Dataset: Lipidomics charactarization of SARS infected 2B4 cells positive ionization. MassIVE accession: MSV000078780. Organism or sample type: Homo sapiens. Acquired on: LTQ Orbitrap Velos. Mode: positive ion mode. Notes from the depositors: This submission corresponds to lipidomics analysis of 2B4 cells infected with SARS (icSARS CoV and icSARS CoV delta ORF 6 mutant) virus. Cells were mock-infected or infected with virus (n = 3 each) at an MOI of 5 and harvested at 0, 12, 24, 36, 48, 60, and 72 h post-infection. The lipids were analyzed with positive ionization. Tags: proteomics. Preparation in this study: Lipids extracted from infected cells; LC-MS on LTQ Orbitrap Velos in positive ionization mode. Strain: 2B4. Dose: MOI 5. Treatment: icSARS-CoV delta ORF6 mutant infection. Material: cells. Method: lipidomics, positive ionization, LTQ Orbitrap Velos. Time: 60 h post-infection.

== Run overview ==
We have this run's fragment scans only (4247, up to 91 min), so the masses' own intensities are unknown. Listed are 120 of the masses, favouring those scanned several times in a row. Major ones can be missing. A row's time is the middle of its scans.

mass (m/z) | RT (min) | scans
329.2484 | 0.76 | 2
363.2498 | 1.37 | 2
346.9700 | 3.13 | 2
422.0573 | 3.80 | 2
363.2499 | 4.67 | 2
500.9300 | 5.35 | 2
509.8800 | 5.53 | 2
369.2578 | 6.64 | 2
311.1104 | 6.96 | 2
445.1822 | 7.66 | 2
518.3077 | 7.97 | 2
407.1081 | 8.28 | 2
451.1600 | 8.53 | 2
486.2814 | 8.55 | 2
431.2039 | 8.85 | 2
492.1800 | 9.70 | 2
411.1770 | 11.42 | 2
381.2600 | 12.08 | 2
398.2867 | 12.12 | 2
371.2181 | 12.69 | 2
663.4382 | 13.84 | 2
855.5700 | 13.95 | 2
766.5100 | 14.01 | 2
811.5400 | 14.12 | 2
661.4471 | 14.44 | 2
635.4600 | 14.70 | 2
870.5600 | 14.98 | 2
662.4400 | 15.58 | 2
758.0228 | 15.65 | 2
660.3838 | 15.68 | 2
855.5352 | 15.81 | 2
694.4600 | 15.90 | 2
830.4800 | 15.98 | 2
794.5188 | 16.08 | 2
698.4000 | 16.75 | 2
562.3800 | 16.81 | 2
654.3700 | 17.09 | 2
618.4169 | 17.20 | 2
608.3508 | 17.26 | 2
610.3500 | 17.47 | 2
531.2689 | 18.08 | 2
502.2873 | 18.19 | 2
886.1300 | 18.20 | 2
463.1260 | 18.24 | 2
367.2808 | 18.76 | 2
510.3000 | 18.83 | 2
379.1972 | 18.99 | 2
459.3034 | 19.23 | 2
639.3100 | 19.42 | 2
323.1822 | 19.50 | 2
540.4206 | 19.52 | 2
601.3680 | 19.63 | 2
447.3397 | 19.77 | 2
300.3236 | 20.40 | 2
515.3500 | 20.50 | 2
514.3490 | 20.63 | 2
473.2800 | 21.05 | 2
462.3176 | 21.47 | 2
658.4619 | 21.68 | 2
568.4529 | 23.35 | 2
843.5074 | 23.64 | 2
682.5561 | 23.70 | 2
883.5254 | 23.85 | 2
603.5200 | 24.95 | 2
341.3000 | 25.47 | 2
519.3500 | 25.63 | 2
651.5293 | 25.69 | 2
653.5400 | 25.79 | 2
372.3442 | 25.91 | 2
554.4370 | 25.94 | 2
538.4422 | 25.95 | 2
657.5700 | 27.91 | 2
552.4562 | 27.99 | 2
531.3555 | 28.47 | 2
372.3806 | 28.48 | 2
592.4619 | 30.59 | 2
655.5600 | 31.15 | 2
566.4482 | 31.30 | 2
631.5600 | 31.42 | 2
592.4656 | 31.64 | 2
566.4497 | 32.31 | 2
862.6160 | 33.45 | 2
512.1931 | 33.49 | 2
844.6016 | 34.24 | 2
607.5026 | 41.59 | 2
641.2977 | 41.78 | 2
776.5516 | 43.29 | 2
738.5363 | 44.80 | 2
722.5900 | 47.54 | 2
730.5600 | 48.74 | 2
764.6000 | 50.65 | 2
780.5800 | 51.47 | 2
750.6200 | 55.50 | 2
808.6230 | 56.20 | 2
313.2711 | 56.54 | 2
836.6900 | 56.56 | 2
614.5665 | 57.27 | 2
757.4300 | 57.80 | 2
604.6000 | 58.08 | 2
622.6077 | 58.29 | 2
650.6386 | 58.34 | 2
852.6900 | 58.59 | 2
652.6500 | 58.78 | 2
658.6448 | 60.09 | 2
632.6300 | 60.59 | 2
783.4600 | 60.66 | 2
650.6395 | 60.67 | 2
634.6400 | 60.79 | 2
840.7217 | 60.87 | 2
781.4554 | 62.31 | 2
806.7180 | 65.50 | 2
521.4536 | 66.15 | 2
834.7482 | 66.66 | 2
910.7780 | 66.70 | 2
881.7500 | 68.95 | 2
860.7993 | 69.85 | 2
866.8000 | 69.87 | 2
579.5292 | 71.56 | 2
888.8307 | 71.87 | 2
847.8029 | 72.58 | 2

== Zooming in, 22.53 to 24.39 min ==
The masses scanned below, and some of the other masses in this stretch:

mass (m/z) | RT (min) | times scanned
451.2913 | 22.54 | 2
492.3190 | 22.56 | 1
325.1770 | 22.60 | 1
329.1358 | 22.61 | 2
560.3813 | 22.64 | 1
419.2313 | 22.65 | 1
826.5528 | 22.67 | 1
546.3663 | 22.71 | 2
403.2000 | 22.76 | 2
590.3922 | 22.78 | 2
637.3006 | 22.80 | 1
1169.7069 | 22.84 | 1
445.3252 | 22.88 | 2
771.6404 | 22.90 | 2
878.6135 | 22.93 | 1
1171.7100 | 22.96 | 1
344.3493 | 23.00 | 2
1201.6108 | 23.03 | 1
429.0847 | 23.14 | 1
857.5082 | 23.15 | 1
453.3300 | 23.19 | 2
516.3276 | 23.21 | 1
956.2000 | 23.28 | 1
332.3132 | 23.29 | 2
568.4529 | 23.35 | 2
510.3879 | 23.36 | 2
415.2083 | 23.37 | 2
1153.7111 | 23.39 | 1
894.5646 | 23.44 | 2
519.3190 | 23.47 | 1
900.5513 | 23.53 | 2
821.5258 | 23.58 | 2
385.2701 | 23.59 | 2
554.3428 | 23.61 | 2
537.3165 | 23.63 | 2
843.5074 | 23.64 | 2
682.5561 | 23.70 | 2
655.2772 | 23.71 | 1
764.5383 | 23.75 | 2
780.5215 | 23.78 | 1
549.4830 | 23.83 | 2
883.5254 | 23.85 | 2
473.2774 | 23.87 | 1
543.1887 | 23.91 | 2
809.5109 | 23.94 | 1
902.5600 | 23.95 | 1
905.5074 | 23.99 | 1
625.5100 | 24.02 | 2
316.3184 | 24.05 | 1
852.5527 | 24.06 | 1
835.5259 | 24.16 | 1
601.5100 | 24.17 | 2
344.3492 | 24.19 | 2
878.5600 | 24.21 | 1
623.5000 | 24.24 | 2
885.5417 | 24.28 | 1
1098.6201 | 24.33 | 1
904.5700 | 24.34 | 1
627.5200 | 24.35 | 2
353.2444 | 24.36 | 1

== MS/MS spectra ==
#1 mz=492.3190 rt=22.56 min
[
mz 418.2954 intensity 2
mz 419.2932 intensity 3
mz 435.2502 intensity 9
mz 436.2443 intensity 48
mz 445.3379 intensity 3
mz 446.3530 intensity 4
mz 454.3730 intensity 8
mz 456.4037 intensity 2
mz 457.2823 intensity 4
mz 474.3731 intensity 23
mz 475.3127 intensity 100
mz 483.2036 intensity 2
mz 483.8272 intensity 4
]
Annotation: Best ion formula, uncertain: C28H47NO4P+. Another ion of the same compound would help confirm this. Some main peaks are unassigned, so the spectrum may be mixed.

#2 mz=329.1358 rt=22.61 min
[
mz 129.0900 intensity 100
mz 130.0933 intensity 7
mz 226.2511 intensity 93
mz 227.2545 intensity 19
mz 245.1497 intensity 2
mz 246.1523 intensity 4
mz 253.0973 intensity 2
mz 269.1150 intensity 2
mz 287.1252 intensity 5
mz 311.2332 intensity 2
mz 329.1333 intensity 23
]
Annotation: Best ion formula, uncertain: C19H21O5+. A better scan would help confirm this.

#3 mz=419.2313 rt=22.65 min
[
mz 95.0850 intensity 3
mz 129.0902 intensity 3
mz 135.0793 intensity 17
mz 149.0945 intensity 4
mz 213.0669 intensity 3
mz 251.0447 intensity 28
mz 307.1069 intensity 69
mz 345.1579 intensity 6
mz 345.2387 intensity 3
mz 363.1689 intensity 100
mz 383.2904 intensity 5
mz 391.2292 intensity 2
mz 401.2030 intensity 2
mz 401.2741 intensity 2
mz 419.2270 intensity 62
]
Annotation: Losses from the precursor: C4H8 to 363.1689. By mass alone: 135.0793 C9H11O+. Ranked ion formulas (unconfirmed): C24H36O4P+ 0.79. If right, neutral C24H35O4P, [M+H]+. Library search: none.

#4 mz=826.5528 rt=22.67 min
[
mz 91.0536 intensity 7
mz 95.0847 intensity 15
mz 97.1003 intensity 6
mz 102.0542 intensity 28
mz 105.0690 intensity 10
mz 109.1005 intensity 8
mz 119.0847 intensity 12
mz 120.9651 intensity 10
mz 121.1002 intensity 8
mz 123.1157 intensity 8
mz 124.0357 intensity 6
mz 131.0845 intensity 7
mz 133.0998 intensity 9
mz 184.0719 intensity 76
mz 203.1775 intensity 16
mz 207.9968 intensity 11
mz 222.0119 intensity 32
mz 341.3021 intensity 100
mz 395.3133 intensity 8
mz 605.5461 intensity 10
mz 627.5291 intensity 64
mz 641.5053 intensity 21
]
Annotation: Ion C45H81NO10P+, likely [M+H]+ of C45H80NO10P; structure open. A better scan would help confirm this. (p = 0.91).
Ranked candidates for C45H80NO10P [M+H]+:
CCCCCC=CCC=CCC=CCC=CCCCC(=O)OC(COC(=O)CCCCCCCCCCCCCCCCC)COP(=O)(O)OCCNCC(=O)O: 22%
something else: 78%

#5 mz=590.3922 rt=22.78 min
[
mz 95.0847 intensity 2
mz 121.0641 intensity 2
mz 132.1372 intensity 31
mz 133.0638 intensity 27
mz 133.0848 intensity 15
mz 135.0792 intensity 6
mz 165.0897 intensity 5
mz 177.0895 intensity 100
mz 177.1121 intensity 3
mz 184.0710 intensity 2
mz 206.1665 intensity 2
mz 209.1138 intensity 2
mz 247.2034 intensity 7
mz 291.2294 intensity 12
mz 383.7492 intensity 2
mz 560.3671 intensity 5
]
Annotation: By mass alone: 133.0848 C6H13O3+, 132.1372 C7H18NO+. Commonly read as 133.0848 (polyethylene glycol unit), though other structures fit. No formula scored well. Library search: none.

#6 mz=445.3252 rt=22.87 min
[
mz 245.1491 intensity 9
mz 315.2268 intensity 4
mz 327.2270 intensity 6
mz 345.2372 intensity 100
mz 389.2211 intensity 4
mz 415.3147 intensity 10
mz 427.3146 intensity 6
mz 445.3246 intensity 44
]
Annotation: Losses from the precursor: CH2O to 415.3147. Ranked ion formulas (unconfirmed): C26H46NaO4+ 0.24. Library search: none.

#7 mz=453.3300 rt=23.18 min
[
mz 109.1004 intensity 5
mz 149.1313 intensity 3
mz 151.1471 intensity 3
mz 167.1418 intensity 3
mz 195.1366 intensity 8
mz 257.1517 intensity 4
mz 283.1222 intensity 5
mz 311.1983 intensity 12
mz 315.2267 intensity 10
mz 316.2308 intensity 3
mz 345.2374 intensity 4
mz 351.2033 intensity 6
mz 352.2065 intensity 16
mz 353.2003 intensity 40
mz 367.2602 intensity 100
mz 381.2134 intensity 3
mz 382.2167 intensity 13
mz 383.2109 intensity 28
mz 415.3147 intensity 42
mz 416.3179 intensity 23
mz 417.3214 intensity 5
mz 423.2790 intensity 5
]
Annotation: Best ion formula, uncertain: C30H45O3+.

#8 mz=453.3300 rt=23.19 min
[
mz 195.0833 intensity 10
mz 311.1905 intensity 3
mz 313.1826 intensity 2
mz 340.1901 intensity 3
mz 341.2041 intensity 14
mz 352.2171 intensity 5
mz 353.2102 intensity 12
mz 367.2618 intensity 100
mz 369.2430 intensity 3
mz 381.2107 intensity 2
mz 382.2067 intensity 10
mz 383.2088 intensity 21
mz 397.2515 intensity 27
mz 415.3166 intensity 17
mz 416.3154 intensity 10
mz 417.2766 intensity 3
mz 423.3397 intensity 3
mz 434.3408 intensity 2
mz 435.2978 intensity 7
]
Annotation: Best ion formula, uncertain: C30H45O3+. A better scan would help confirm this. (p = 0.76)

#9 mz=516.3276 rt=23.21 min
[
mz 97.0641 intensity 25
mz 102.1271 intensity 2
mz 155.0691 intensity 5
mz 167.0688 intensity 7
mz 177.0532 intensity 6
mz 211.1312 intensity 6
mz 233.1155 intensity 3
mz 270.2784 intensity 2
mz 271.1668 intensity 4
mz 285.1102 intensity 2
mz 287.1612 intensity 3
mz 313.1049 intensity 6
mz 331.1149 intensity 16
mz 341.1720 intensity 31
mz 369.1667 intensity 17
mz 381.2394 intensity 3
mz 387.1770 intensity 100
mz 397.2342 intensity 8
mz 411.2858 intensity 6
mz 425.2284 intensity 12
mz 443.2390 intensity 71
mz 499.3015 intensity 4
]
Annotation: Assigned product ions: 443.2390 C26H35O6+, 387.1770 C22H27O6+. Ion C30H46NO6+, likely [M+NH4]+ of C30H42O6; structure open. (p = 0.81)

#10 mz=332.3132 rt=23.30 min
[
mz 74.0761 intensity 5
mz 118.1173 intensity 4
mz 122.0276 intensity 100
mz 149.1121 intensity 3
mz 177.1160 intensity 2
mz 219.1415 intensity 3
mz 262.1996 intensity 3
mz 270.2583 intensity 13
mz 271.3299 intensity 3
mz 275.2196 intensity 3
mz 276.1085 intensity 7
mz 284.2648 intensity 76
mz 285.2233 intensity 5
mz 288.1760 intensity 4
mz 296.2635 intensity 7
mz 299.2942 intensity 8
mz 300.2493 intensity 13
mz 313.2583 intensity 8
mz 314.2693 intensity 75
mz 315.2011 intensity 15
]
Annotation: Best ion formula, uncertain: C19H42NO3+. A better scan would help confirm this.

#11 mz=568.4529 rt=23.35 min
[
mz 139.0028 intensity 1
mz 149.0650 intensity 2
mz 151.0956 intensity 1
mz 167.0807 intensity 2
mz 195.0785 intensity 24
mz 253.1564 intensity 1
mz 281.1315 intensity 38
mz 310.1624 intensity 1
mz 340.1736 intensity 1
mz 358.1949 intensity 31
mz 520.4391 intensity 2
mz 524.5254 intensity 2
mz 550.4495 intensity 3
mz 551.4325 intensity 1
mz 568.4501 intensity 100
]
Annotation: Best ion formula, uncertain: C33H62NO6+. A better scan would help confirm this.

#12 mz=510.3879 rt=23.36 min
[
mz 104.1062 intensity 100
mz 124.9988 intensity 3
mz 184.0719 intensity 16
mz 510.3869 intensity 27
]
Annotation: Likely the lipid LPC O-18:0 (C26H56NO6P, [M+H]+). (p = 0.75)

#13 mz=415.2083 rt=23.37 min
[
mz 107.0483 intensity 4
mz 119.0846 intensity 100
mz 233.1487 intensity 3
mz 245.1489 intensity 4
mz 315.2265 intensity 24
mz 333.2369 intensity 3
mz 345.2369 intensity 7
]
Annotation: Assigned ions: 119.0846 C9H11+, 107.0483 C7H7O+. Best ion formula, uncertain: C24H31O6+. (p = 0.70).
Ranked candidates for C24H30O6 [M+H]+:
CCc1ccc(C2OC3COC(c4ccc(CC)cc4)OC3C(C(O)CO)O2)cc1: 13%
Dimethyldibenzylidene sorbitol, Cc1ccc(C2OC3COC(c4ccc(C)c(C)c4)OC3C(C(O)CO)O2)cc1C: 9%
something else: 78%

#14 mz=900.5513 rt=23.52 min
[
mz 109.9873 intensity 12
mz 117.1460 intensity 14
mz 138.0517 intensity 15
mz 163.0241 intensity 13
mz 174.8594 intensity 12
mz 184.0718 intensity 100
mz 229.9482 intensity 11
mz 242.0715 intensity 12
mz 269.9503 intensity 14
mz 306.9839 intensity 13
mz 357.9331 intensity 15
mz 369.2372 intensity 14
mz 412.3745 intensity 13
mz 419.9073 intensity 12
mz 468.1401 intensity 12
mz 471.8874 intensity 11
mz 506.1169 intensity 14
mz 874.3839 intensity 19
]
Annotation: Best ion formula, uncertain: C47H83NO13P+. Another ion of the same compound would help confirm this. (p = 0.54)

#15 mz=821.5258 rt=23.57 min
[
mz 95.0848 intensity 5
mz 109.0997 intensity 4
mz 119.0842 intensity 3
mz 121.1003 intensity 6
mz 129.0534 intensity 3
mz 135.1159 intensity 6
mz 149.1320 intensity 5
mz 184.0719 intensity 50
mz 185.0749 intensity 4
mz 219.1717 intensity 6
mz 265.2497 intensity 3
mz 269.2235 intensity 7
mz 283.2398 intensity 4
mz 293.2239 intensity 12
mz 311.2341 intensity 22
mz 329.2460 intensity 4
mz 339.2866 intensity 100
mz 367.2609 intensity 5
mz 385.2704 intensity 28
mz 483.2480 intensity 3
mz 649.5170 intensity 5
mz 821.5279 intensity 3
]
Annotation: By mass alone: 135.1159 C10H15+, 121.1003 C9H13+. No formula scored well. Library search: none.

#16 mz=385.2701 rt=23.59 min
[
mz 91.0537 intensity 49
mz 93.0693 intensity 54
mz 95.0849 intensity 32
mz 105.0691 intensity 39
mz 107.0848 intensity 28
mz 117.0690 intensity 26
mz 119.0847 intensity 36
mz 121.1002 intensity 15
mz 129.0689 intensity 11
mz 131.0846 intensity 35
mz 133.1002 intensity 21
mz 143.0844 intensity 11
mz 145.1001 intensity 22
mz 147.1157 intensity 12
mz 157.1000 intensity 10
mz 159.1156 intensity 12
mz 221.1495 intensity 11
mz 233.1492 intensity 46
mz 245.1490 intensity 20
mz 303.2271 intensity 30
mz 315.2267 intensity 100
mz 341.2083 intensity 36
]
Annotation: The ion is C25H37O3+. (p = 0.94)

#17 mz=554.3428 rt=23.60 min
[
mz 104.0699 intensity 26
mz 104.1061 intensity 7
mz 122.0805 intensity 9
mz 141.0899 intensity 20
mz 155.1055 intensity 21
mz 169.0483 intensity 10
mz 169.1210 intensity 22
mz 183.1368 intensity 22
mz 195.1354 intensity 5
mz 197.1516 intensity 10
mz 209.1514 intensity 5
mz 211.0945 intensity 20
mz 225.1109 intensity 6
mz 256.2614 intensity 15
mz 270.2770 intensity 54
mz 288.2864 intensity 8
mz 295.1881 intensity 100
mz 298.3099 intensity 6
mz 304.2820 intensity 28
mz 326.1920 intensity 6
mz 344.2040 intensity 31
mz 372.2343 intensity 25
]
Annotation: By mass alone: 169.1210 C10H17O2+, 155.1055 C9H15O2+, 141.0899 C8H13O2+, 122.0805 C4H12NO3+, 104.0699 C4H10NO2+. Ranked ion formulas (unconfirmed): C33H48NO6+ 0.78. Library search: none.

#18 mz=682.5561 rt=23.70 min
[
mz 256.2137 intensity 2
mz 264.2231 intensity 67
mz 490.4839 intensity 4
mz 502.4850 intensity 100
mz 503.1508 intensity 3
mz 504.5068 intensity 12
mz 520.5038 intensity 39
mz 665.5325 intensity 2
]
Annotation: Losses from the precursor: C6H10O5 to 520.5038. Best ion formula, uncertain: C40H76NO7+. A better scan would help confirm this.

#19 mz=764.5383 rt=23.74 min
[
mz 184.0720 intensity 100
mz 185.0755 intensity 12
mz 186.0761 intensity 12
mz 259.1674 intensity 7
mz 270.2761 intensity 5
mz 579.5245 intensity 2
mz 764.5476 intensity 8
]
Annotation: Best ion formula, uncertain: C40H79NO10P+. A better scan would help confirm this. (p = 0.72)

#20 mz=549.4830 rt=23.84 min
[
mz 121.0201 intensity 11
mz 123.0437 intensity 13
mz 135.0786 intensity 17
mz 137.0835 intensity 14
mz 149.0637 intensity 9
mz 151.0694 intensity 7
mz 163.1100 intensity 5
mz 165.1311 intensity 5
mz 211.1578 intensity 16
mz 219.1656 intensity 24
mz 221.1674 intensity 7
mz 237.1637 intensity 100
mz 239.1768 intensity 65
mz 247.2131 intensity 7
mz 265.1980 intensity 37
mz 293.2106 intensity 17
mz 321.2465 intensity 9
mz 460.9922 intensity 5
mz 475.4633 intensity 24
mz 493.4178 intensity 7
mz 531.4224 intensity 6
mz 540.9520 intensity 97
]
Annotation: The ion is C35H65O4+. A better scan would help confirm this.

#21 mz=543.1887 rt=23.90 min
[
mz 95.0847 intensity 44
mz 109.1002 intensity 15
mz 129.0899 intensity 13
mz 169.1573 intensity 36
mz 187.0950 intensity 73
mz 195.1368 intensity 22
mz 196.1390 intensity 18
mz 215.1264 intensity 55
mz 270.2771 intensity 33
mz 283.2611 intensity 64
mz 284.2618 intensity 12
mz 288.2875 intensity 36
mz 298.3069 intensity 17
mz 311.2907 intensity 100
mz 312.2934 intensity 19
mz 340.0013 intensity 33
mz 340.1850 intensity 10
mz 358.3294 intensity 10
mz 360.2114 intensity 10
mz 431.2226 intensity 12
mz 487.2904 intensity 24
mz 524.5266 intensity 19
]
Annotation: By mass alone: 169.1573 C11H21O+, 129.0899 C7H13O2+, 109.1002 C8H13+, 95.0847 C7H11+. No formula scored well. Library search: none.

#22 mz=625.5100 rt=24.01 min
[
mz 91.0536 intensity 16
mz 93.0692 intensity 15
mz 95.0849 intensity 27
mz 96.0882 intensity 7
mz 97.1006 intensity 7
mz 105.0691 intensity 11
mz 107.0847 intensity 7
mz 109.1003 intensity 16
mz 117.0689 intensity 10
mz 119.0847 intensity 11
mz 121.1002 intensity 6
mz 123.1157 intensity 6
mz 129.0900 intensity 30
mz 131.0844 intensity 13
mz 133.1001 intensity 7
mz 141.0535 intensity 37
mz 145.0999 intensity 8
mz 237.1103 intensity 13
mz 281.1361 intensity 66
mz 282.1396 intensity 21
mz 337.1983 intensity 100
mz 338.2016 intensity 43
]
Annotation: By mass alone: 141.0535 C7H9O3+, 129.0900 C7H13O2+, 109.1003 C8H13+, 95.0849 C7H11+, 91.0536 C7H7+. Commonly read as 91.0536 (benzyl or tropylium), though other structures fit. Ranked ion formulas (unconfirmed): C36H69N2O6+ 0.36. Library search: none.

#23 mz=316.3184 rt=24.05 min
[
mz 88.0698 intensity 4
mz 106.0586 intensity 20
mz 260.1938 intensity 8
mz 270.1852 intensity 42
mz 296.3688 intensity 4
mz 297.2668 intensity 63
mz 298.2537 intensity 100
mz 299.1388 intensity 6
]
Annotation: Best ion formula, uncertain: C19H42NO2+. A better scan would help confirm this.

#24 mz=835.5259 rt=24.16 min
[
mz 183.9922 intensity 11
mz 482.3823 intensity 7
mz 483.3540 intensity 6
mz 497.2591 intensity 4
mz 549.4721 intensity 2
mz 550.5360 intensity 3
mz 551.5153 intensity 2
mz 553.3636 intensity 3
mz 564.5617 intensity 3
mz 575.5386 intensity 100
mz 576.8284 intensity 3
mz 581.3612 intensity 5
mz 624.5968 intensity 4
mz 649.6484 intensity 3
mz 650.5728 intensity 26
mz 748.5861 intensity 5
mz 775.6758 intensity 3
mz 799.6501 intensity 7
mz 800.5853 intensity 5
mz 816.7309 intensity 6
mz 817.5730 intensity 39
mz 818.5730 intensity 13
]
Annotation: Best ion formula, uncertain: C43H80O13P+. A better scan would help confirm this.

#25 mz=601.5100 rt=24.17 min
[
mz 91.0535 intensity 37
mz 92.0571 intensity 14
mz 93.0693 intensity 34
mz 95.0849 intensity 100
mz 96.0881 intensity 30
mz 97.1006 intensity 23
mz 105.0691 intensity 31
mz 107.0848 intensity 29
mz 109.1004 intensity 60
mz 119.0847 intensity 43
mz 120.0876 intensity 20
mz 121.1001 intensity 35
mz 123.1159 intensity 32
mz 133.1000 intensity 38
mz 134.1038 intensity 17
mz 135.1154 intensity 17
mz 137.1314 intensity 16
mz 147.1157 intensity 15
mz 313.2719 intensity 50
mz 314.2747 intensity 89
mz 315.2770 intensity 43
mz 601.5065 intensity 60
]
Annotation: By mass alone: 133.1000 C10H13+, 119.0847 C9H11+, 109.1004 C8H13+, 95.0849 C7H11+, 91.0535 C7H7+. Commonly read as 91.0535 (benzyl or tropylium), though other structures fit. No formula scored well. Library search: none.

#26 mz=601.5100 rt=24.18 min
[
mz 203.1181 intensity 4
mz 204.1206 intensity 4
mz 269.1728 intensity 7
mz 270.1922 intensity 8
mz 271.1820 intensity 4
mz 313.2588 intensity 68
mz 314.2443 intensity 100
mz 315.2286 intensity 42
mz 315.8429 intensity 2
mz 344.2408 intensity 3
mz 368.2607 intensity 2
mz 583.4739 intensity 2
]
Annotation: Ranked ion formulas (unconfirmed): C34H69N2O6+ 0.51. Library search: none.

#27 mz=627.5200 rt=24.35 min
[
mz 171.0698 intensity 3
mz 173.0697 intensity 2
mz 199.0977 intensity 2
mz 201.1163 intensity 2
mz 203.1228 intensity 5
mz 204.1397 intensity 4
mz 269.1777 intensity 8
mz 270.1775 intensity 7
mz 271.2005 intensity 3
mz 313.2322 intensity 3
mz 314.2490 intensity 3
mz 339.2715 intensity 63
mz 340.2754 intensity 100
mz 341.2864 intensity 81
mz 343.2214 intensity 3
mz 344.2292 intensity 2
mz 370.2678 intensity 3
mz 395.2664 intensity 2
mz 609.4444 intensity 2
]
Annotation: Best ion formula, uncertain: C41H69O4+. What was isolated is the M+2 isotope of that ion.

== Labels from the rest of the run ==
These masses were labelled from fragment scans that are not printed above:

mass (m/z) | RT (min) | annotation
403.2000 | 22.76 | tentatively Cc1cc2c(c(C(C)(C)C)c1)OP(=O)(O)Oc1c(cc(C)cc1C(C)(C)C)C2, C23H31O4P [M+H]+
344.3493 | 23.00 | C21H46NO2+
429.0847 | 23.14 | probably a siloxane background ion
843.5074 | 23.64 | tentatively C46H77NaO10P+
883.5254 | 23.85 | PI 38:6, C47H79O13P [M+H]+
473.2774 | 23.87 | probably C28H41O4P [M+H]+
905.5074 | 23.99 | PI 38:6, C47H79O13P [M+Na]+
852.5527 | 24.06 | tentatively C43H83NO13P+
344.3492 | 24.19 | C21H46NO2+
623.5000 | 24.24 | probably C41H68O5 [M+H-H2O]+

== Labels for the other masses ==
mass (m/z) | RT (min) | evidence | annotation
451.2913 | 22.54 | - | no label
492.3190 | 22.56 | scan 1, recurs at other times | tentatively C28H47NO4P+ (the spectrum may be mixed) (perhaps background, or a peak's tail)
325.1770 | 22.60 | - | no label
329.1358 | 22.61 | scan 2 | tentatively C19H21O5+
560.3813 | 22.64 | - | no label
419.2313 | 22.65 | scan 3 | no label
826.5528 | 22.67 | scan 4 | probably C45H80NO10P [M+H]+
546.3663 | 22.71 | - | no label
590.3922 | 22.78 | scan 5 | no label
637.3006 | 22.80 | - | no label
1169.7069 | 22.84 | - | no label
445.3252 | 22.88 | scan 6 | no label
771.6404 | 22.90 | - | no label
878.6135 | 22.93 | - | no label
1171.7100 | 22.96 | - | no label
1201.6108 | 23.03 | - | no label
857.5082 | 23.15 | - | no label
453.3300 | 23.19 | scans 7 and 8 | tentatively C30H45O3+
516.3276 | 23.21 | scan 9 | probably C30H42O6 [M+NH4]+
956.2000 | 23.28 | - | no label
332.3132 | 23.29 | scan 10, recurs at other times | tentatively C19H42NO3+ (perhaps background, or a peak's tail)
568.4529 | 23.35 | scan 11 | tentatively C33H62NO6+
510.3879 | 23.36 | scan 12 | likely LPC O-18:0, C26H56NO6P [M+H]+
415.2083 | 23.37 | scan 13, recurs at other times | tentatively C24H31O6+ (perhaps background, or a peak's tail)
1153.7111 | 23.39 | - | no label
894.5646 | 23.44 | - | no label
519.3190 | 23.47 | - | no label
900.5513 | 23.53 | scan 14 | tentatively C47H83NO13P+
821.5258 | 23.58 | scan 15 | no label
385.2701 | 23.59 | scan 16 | C25H37O3+
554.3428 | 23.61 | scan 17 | no label
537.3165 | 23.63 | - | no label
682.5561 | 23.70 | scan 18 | tentatively C40H76NO7+
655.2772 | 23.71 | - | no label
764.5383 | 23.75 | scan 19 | tentatively C40H79NO10P+
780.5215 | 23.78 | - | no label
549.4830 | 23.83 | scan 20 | probably C35H65O4+
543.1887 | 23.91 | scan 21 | no label
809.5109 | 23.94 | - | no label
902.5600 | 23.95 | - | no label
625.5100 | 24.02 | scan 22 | no label
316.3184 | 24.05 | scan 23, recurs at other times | tentatively C19H42NO2+ (perhaps background, or a peak's tail)
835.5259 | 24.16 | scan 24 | tentatively C43H80O13P+
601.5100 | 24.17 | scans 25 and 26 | no label
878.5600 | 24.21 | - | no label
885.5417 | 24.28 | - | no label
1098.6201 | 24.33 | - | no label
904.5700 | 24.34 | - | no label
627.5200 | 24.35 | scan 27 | perhaps an isotope peak of C41H69O4+
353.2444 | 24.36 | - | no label